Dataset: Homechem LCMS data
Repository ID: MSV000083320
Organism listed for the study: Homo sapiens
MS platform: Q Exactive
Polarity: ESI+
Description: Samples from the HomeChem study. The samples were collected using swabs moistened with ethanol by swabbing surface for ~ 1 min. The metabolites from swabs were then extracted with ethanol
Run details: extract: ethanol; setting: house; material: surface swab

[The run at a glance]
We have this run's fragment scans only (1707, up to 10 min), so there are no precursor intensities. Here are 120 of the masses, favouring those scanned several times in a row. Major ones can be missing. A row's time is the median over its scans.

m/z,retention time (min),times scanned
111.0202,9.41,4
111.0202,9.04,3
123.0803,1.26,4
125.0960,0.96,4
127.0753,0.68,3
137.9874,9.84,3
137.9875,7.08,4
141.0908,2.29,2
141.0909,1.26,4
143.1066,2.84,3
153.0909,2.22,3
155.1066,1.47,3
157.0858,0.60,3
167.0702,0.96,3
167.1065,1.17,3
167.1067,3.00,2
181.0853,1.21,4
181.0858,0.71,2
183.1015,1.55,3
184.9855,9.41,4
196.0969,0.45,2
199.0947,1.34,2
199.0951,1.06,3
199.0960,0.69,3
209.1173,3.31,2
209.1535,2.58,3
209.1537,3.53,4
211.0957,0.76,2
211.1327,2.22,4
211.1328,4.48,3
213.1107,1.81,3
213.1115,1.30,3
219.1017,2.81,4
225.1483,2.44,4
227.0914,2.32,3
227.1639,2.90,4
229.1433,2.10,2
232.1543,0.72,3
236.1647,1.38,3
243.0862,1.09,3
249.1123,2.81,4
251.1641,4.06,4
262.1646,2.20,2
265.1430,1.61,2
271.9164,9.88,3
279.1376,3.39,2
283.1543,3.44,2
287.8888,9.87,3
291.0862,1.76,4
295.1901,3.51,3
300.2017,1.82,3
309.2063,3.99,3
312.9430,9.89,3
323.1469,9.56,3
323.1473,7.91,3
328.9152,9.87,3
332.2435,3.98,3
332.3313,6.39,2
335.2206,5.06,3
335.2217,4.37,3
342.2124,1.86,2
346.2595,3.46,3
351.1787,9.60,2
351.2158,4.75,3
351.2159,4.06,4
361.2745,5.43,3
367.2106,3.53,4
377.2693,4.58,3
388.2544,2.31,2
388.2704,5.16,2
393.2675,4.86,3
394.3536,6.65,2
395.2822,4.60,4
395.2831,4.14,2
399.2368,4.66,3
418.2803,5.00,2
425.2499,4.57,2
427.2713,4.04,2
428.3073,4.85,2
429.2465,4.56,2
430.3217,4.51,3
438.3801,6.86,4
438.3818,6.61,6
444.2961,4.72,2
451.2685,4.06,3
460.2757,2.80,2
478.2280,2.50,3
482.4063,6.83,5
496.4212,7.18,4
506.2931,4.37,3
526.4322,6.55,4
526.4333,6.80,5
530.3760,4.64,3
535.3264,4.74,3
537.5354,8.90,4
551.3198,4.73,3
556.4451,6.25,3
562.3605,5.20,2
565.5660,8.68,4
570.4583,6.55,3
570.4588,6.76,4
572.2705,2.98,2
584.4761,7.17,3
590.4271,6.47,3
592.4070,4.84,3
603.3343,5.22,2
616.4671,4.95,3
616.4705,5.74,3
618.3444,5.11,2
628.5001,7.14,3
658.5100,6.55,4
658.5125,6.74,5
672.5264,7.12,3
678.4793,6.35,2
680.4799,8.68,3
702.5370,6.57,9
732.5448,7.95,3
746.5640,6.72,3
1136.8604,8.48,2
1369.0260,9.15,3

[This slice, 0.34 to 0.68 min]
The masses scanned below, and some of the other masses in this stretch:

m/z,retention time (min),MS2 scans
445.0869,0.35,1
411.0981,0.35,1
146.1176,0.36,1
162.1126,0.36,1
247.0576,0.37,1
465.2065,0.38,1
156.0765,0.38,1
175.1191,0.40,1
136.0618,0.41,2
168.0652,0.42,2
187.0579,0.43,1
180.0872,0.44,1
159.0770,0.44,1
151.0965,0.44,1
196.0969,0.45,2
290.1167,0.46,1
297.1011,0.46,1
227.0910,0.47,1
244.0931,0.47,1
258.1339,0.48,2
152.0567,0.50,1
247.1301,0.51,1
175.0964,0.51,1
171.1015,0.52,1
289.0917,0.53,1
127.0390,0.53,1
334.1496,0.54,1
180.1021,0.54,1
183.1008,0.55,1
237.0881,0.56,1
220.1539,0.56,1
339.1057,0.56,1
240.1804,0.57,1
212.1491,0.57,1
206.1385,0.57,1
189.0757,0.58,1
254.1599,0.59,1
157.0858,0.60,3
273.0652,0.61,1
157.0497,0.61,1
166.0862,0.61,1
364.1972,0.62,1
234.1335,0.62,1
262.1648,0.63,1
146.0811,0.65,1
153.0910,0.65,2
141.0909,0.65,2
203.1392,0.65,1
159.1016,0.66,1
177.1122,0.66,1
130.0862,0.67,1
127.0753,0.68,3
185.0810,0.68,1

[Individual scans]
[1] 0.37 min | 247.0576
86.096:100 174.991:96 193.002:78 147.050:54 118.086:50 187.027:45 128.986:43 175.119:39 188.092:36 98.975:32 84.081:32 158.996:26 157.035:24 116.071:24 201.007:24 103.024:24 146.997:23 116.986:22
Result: Fragments with one fitting formula: 118.086 C5H12NO2+, 116.071 C5H10NO2+, 86.096 C5H12N+, 84.081 C5H10N+.

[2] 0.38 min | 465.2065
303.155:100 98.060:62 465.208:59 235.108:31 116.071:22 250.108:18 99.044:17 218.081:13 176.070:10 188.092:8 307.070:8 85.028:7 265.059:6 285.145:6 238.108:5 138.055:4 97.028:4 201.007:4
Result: [M+H]+ of C19H32N2O11; a weak lead is COC1=C(NC(CCC(N)=O)COC2OC(CO)C(O)C(O)C2O)CC(O)(CO)CC1=O or something close to it.
Fragment ions:
- 85.028 C4H5O2+
- 98.060 C5H8NO+
- 99.044 C5H7O2+
- 116.071 C5H10NO2+
- 138.055 C7H8NO2+
- 176.070 C10H10NO2+
- 188.092 C8H14NO4+
- 218.081 C12H12NO3+
- 235.108 C12H15N2O3+
- 238.108 C12H16NO4+
- 250.108 C13H16NO4+
- 285.145 C13H21N2O5+ (C6H12O6 lost)
- 303.155 C13H23N2O6+ (C6H10O5 lost)
- 465.208 C19H33N2O11+ (precursor)
Structure candidates for C19H32N2O11 [M+H]+, most likely first:
- COC1=C(NC(CCC(N)=O)COC2OC(CO)C(O)C(O)C2O)CC(O)(CO)CC1=O: 0.26
- COC1=C(NC(CCC(N)=O)COC2C(CO)OC(O)C(O)C2O)CC(O)(CO)CC1=O: 0.13
- other: 0.61

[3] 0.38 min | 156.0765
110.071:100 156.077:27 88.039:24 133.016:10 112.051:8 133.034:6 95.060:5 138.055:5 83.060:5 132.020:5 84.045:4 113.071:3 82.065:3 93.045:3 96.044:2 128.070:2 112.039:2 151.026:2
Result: Likely formula C6H9N3O2 ([M+H]+, ion C6H10N3O2+). Likely class: Carboxylic acids and derivatives.
Fragment ions:
- 83.060 C4H7N2+ (C2H3NO2 lost)
- 88.039 C3H6NO2+ (C3H4N2 lost)
- 95.060 C5H7N2+ (CH3NO2 lost)
- 110.071 C5H8N3+ (CH2O2 lost)
- 112.051 C4H6N3O+ (C2H4O lost)
- 156.077 C6H10N3O2+ (precursor)
Structure candidates for C6H9N3O2 [M+H]+, most likely first:
- 3-(1-Pyrazolyl)-alanine, NC(Cn1cccn1)C(=O)O: 0.24
- histidine, NC(Cc1c[nH]cn1)C(=O)O: 0.08
- other: 0.68

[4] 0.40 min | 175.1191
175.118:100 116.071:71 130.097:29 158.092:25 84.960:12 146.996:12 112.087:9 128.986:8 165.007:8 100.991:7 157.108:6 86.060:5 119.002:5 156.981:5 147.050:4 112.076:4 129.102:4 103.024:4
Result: [M+H]+ of C6H14N4O2; a weak lead is Arginine, NC(N)=NCCCC(N)C(=O)O or something close to it.
Fragment ions:
- 86.060 C4H8NO+ (C2H7N3O lost)
- 112.087 C5H10N3+ (CH5NO2 lost)
- 116.071 C5H10NO2+ (CH5N3 lost)
- 130.097 C5H12N3O+ (CH3NO lost)
- 157.108 C6H13N4O+ (H2O lost)
- 158.092 C6H12N3O2+ (NH3 lost)
- 175.118 C6H15N4O2+ (precursor)
Structure candidates for C6H14N4O2 [M+H]+, most likely first:
- Arginine, NC(N)=NCCCC(N)C(=O)O: 0.48
- other: 0.52

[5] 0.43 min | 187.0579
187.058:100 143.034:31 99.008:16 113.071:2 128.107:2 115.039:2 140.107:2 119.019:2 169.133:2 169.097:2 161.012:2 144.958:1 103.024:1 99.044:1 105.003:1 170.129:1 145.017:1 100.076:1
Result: Ion formula probably C6H12NaO5+. Another ion of the same compound would help confirm this.

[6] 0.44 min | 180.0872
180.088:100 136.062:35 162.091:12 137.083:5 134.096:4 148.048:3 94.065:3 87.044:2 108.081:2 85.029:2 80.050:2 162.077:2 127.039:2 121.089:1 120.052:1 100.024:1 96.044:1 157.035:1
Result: Ion formula probably C7H10N5O+.
Fragment ions:
- 80.050 C5H6N+ (C2H4N4O lost)
- 136.062 C5H6N5+ (C2H4O lost)
- 162.077 C7H8N5+ (H2O lost)
- 180.088 C7H10N5O+ (precursor)
Structure candidates for C7H9N5O [M+H]+, most likely first:
- 2-(6-aminopurin-9-yl)ethanol, Nc1ncnc2c1ncn2CCO: 0.29
- 2-(6-imino-7H-purin-1-yl)ethanol, N=c1c2[nH]cnc2ncn1CCO: 0.11
- other: 0.60

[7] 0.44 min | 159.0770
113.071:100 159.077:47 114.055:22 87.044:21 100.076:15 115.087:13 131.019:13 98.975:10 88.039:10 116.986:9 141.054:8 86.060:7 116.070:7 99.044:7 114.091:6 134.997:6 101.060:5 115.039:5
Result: Ion formula probably C6H11N2O3+. A better scan would help confirm this.
Fragment ions:
- 86.060 C4H8NO+ (C2H3NO2 lost)
- 87.044 C4H7O2+ (C2H4N2O lost)
- 88.039 C3H6NO2+ (C3H5NO lost)
- 99.044 C5H7O2+ (CH4N2O lost)
- 100.076 C5H10NO+ (CHNO2 lost)
- 101.060 C5H9O2+ (CH2N2O lost)
- 113.071 C5H9N2O+ (CH2O2 lost)
- 114.055 C5H8NO2+ (CH3NO lost)
- 115.039 C5H7O3+ (CH4N2 lost)
- 115.087 C5H11N2O+ (CO2 lost)
- 116.070 C5H10NO2+ (HNCO lost)
- 159.077 C6H11N2O3+ (precursor)

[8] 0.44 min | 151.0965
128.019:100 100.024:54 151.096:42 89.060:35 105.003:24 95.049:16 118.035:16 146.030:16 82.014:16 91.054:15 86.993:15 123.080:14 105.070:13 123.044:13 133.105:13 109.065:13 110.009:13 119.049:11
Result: Composition C6H15O4+; not identified further. Much of the strong signal is not assigned to this ion.

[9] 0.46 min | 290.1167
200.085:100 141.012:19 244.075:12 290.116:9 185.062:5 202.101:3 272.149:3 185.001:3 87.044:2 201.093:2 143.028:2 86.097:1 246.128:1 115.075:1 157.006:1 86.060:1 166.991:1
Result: Ranked ion formulas (unconfirmed): C11H20N3O4S+ 0.87. If right, neutral C11H19N3O4S, [M+H]+. If C11H20N3O4S+: assigned ions: 244.075 C9H14N3O3S+, 200.085 C8H14N3OS+, 141.012 C5H5N2OS+. Neutral losses: C2H6O to 244.075.

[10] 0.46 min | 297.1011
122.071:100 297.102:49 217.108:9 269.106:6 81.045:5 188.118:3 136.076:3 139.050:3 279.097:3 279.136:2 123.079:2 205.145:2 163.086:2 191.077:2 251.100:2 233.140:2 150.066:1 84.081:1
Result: Ion formula probably C12H17N4O3S+.
Fragment ions:
- 81.045 C4H5N2+
- 122.071 C6H8N3+ (C6H9NO3S lost)
- 217.108 C11H13N4O+ (CH4O2S lost)
- 269.106 C11H17N4O2S+ (CO lost)
- 297.102 C12H17N4O3S+ (precursor)

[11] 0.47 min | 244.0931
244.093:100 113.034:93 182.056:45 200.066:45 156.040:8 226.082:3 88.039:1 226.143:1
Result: Ion formula probably C9H14N3O5+. A better scan would help confirm this.
Fragment ions:
- 113.034 C4H5N2O2+ (C5H9NO3 lost)
- 156.040 C5H6N3O3+ (C4H8O2 lost)
- 182.056 C7H8N3O3+ (C2H6O2 lost)
- 200.066 C7H10N3O4+ (C2H4O lost)
- 244.093 C9H14N3O5+ (precursor)

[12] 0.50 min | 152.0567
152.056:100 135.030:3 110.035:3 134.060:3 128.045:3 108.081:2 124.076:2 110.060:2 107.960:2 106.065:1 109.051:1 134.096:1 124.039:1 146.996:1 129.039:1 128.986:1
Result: Composition C5H6N5O+; not identified further.

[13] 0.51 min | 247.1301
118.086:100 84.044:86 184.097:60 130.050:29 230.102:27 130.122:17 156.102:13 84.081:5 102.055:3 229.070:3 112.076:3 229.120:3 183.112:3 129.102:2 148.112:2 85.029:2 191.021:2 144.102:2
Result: Neutral losses: NH3 to 230.102. Fragments with one fitting formula: 156.102 C8H14NO2+, 130.122 C7H16NO+, 130.050 C5H8NO3+, 118.086 C5H12NO2+, 84.044 C4H6NO+.

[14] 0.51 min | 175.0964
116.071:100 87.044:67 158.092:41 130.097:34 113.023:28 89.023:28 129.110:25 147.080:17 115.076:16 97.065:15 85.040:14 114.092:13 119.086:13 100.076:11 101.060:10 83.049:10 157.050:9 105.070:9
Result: Ion formula probably C8H15O4+. A better scan would help confirm this.

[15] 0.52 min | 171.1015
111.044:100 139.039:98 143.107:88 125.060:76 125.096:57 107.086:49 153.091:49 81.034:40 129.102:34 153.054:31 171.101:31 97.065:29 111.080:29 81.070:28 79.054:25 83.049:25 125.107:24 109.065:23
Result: Neutral losses: CO to 143.107, CH2O2 to 125.096, C2H6O to 125.060, CH2O2 + H2O to 107.086. Fragments with one fitting formula: 153.091 C9H13O2+, 143.107 C8H15O2+, 129.102 C6H13N2O+, 125.107 C7H13N2+, 125.096 C8H13O+, 125.060 C7H9O2+, 111.080 C7H11O+, 111.044 C6H7O2+, 109.065 C7H9O+, 107.086 C8H11+, 97.065 C6H9O+, 83.049 C5H7O+, 81.070 C6H9+, 81.034 C5H5O+, 79.054 C6H7+.

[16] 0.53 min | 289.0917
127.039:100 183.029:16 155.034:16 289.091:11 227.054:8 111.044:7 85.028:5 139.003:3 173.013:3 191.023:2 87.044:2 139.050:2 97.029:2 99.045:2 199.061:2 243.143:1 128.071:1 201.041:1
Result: Composition C12H17O8+; not identified further.
Fragment ions:
- 85.028 C4H5O2+
- 111.044 C6H7O2+ (C6H10O6 lost)
- 127.039 C6H7O3+ (C6H10O5 lost)
- 155.034 C7H7O4+ (C5H10O4 lost)
- 183.029 C8H7O5+ (C4H10O3 lost)
- 227.054 C10H11O6+ (C2H6O2 lost)
- 289.091 C12H17O8+ (precursor)

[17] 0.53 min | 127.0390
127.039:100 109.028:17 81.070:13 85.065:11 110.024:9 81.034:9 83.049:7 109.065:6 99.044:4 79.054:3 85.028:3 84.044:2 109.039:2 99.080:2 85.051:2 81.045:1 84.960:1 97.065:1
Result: Composition C6H7O3+; not identified further.

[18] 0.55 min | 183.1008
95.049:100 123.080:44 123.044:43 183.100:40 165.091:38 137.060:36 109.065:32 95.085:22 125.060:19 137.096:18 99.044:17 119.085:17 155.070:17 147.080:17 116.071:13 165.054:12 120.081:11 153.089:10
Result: Neutral losses: H2O to 165.091, CH2O2 to 137.096, C2H6O to 137.060, C2H4O2 to 123.080. Fragments with one fitting formula: 155.070 C8H11O3+, 137.096 C9H13O+, 125.060 C7H9O2+, 123.080 C8H11O+, 123.044 C7H7O2+, 120.081 C8H10N+, 119.085 C9H11+, 116.071 C5H10NO2+, 109.065 C7H9O+, 99.044 C5H7O2+, 95.085 C7H11+, 95.049 C6H7O+.

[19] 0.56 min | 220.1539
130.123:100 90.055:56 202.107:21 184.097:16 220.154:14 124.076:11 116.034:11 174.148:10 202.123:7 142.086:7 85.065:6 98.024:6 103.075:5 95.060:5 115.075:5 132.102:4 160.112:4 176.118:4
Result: Likely formula C10H21NO4 ([M+H]+, ion C10H22NO4+).
Fragment ions:
- 85.065 C5H9O+ (C5H13NO3 lost)
- 90.055 C3H8NO2+ (C7H14O2 lost)
- 98.024 C4H4NO2+
- 103.075 C5H11O2+ (C5H11NO2 lost)
- 115.075 C6H11O2+ (C4H11NO2 lost)
- 116.034 C4H6NO3+
- 124.076 C7H10NO+
- 130.123 C7H16NO+ (C3H6O3 lost)
- 132.102 C6H14NO2+ (C4H8O2 lost)
- 142.086 C7H12NO2+
- 174.148 C9H20NO2+ (CH2O2 lost)
- 220.154 C10H22NO4+ (precursor)
Structure candidates for C10H21NO4 [M+H]+, most likely first:
- CC(C)CC(C(=O)O)N(CCO)CCO (in silico): 0.13
- CCC(C)C(C(=O)O)N(CCO)CCO (in silico): 0.04
- other: 0.83

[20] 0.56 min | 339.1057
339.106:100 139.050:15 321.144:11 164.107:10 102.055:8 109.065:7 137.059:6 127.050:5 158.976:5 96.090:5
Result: Composition C14H20NaO8+; not identified further. Another ion of the same compound would help confirm this.

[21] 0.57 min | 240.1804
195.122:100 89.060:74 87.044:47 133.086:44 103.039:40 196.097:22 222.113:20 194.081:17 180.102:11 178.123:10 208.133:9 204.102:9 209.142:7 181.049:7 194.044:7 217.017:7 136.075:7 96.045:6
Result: Ion formula probably C10H26NO5+.
Fragment ions:
- 87.044 C4H7O2+
- 89.060 C4H9O2+
- 103.039 C4H7O3+
- 195.122 C8H19O5+ (C2H7N lost)
Structure candidates for C10H22O5 [M+NH4]+, most likely first:
- 3,6,9,12-Tetraoxatetradecan-1-ol, CCOCCOCCOCCOCCO: 0.27
- other: 0.73

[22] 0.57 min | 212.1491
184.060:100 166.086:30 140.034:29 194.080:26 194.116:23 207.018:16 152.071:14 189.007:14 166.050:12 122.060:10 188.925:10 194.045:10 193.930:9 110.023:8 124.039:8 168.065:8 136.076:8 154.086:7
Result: Unknown.

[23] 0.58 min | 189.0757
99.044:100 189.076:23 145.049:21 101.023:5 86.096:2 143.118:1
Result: Ion formula probably C8H13O5+.
Fragment ions:
- 99.044 C5H7O2+ (C3H6O3 lost)
- 101.023 C4H5O3+ (C4H8O2 lost)
- 145.049 C6H9O4+ (C2H4O lost)
- 189.076 C8H13O5+ (precursor)

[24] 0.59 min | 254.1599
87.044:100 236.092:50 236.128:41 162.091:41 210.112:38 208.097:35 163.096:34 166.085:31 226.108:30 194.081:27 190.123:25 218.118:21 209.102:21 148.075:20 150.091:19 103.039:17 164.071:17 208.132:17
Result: Ion formula probably C10H24NO6+. Another ion of the same compound would help confirm this.

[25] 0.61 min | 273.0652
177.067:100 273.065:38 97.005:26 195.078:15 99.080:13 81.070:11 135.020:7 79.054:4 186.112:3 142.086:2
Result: Ranked ion formulas (unconfirmed): C8H19O6P2+ 0.72. If right, neutral C8H18O6P2, [M+H]+. If C8H19O6P2+: peaks explained: 177.067 C7H14O3P+, 135.020 C4H8O3P+, 99.080 C6H11O+, 97.005 CH6O3P+, 81.070 C6H9+, 79.054 C6H7+.

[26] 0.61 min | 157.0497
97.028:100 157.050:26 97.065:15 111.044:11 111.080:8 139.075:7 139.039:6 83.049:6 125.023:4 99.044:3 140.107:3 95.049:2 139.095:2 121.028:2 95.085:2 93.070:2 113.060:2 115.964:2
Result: Likely formula C7H8O4 ([M+H]+, ion C7H9O4+).
Fragment ions:
- 83.049 C5H7O+ (C2H2O3 lost)
- 97.028 C5H5O2+ (C2H4O2 lost)
- 111.044 C6H7O2+ (CH2O2 lost)
- 139.039 C7H7O3+ (H2O lost)
- 157.050 C7H9O4+ (precursor)

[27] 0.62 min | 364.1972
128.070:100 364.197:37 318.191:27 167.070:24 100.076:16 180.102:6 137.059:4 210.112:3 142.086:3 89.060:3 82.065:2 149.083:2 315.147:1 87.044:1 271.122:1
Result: Ranked ion formulas (unconfirmed): C16H30NO8+ 0.85. If C16H30NO8+: fragment formulas: 318.191 C15H28NO6+, 180.102 C10H14NO2+, 167.070 C9H11O3+, 128.070 C6H10NO2+, 100.076 C5H10NO+. Neutral losses: CH2O2 to 318.191.

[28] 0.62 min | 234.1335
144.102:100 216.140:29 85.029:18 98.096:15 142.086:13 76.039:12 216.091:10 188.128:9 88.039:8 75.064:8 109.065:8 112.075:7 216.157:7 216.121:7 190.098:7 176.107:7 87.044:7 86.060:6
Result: Likely formula C10H19NO5 ([M+H]+, ion C10H20NO5+).
Fragment ions:
- 76.039 C2H6NO2+ (C8H14O3 lost)
- 85.029 C4H5O2+ (C6H15NO3 lost)
- 86.060 C4H8NO+ (C6H12O4 lost)
- 87.044 C4H7O2+ (C6H13NO3 lost)
- 88.039 C3H6NO2+ (C7H14O3 lost)
- 98.096 C6H12N+ (C4H8O5 lost)
- 109.065 C7H9O+
- 112.075 C6H10NO+ (C4H10O4 lost)
- 142.086 C7H12NO2+ (C3H8O3 lost)
- 144.102 C7H14NO2+ (C3H6O3 lost)
- 188.128 C9H18NO3+ (CH2O2 lost)
Structure candidates for C10H19NO5 [M+H]+, most likely first:
- CC(C)CC(NC(C(=O)O)C(C)O)C(=O)O: 0.21
- other: 0.79

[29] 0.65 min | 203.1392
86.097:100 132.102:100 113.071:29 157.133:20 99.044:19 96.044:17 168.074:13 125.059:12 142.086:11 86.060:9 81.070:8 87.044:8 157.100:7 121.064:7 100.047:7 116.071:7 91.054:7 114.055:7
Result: Likely formula C9H18N2O3 ([M+H]+, ion C9H19N2O3+). Likely class: Carboxylic acids and derivatives.
Fragment ions:
- 81.070 C6H9+ (C3H10N2O3 lost)
- 86.060 C4H8NO+ (C5H11NO2 lost)
- 86.097 C5H12N+ (C4H7NO3 lost)
- 87.044 C4H7O2+ (C5H12N2O lost)
- 91.054 C7H7+
- 96.044 C5H6NO+
- 99.044 C5H7O2+ (C4H12N2O lost)
- 113.071 C5H9N2O+ (C4H10O2 lost)
- 114.055 C5H8NO2+ (C4H11NO lost)
- 116.071 C5H10NO2+ (C4H9NO lost)
- 121.064 C8H9O+
- 125.059 C7H9O2+
- 132.102 C6H14NO2+ (C3H5NO lost)
- 142.086 C7H12NO2+ (C2H7NO lost)
- 157.133 C8H17N2O+ (CH2O2 lost)
Structure candidates for C9H18N2O3 [M+H]+, most likely first:
- Ala-Ile, CCC(C)C(NC(=O)C(C)N)C(=O)O: 0.22
- Ala-Leu, CC(C)CC(NC(=O)C(C)N)C(=O)O: 0.17
- other: 0.61

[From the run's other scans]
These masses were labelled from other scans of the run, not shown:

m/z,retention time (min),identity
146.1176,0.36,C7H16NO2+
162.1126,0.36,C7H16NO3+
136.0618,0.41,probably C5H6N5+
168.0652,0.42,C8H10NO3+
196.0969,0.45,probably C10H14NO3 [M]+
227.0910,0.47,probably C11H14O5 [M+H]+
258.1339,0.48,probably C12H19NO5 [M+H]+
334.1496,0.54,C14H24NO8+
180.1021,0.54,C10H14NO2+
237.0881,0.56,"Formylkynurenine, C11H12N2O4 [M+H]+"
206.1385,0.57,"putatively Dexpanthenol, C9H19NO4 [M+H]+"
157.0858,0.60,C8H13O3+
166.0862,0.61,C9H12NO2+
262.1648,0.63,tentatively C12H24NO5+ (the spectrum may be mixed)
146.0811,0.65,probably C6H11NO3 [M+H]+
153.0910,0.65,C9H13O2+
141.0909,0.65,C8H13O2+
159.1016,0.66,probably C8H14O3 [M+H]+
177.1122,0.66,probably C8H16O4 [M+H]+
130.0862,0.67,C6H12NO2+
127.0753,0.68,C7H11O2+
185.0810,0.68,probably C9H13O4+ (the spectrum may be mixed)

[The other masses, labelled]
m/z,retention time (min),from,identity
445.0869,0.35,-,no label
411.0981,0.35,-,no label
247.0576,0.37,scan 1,no label
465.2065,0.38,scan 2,"tentatively COC1=C(NC(CCC(N)=O)COC2OC(CO)C(O)C(O)C2O)CC(O)(CO)CC1=O or an isomer, C19H32N2O11 [M+H]+"
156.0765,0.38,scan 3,probably C6H9N3O2 [M+H]+
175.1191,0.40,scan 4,"tentatively Arginine or an isomer, C6H14N4O2 [M+H]+"
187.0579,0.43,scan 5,tentatively C6H12NaO5+
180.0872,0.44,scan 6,tentatively C7H10N5O+
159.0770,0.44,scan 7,tentatively C6H11N2O3+
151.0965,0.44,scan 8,probably C6H15O4+ (the spectrum may be mixed)
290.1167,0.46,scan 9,no label
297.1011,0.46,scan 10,tentatively C12H17N4O3S+
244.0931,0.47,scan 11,tentatively C9H14N3O5+
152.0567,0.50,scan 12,probably C5H6N5O+
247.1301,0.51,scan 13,no label
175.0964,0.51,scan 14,tentatively C8H15O4+
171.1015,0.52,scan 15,no label
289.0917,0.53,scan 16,C12H17O8+
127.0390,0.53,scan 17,probably C6H7O3+
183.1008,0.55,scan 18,no label
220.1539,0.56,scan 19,probably C10H21NO4 [M+H]+
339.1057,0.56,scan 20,probably C14H20NaO8+
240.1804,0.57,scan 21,tentatively C10H26NO5+
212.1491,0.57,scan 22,no label
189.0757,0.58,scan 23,tentatively C8H13O5+
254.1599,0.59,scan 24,tentatively C10H24NO6+
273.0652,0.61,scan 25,no label
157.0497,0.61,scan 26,probably C7H8O4 [M+H]+
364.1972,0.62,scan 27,no label
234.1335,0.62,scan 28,probably C10H19NO5 [M+H]+
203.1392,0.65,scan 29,probably C9H18N2O3 [M+H]+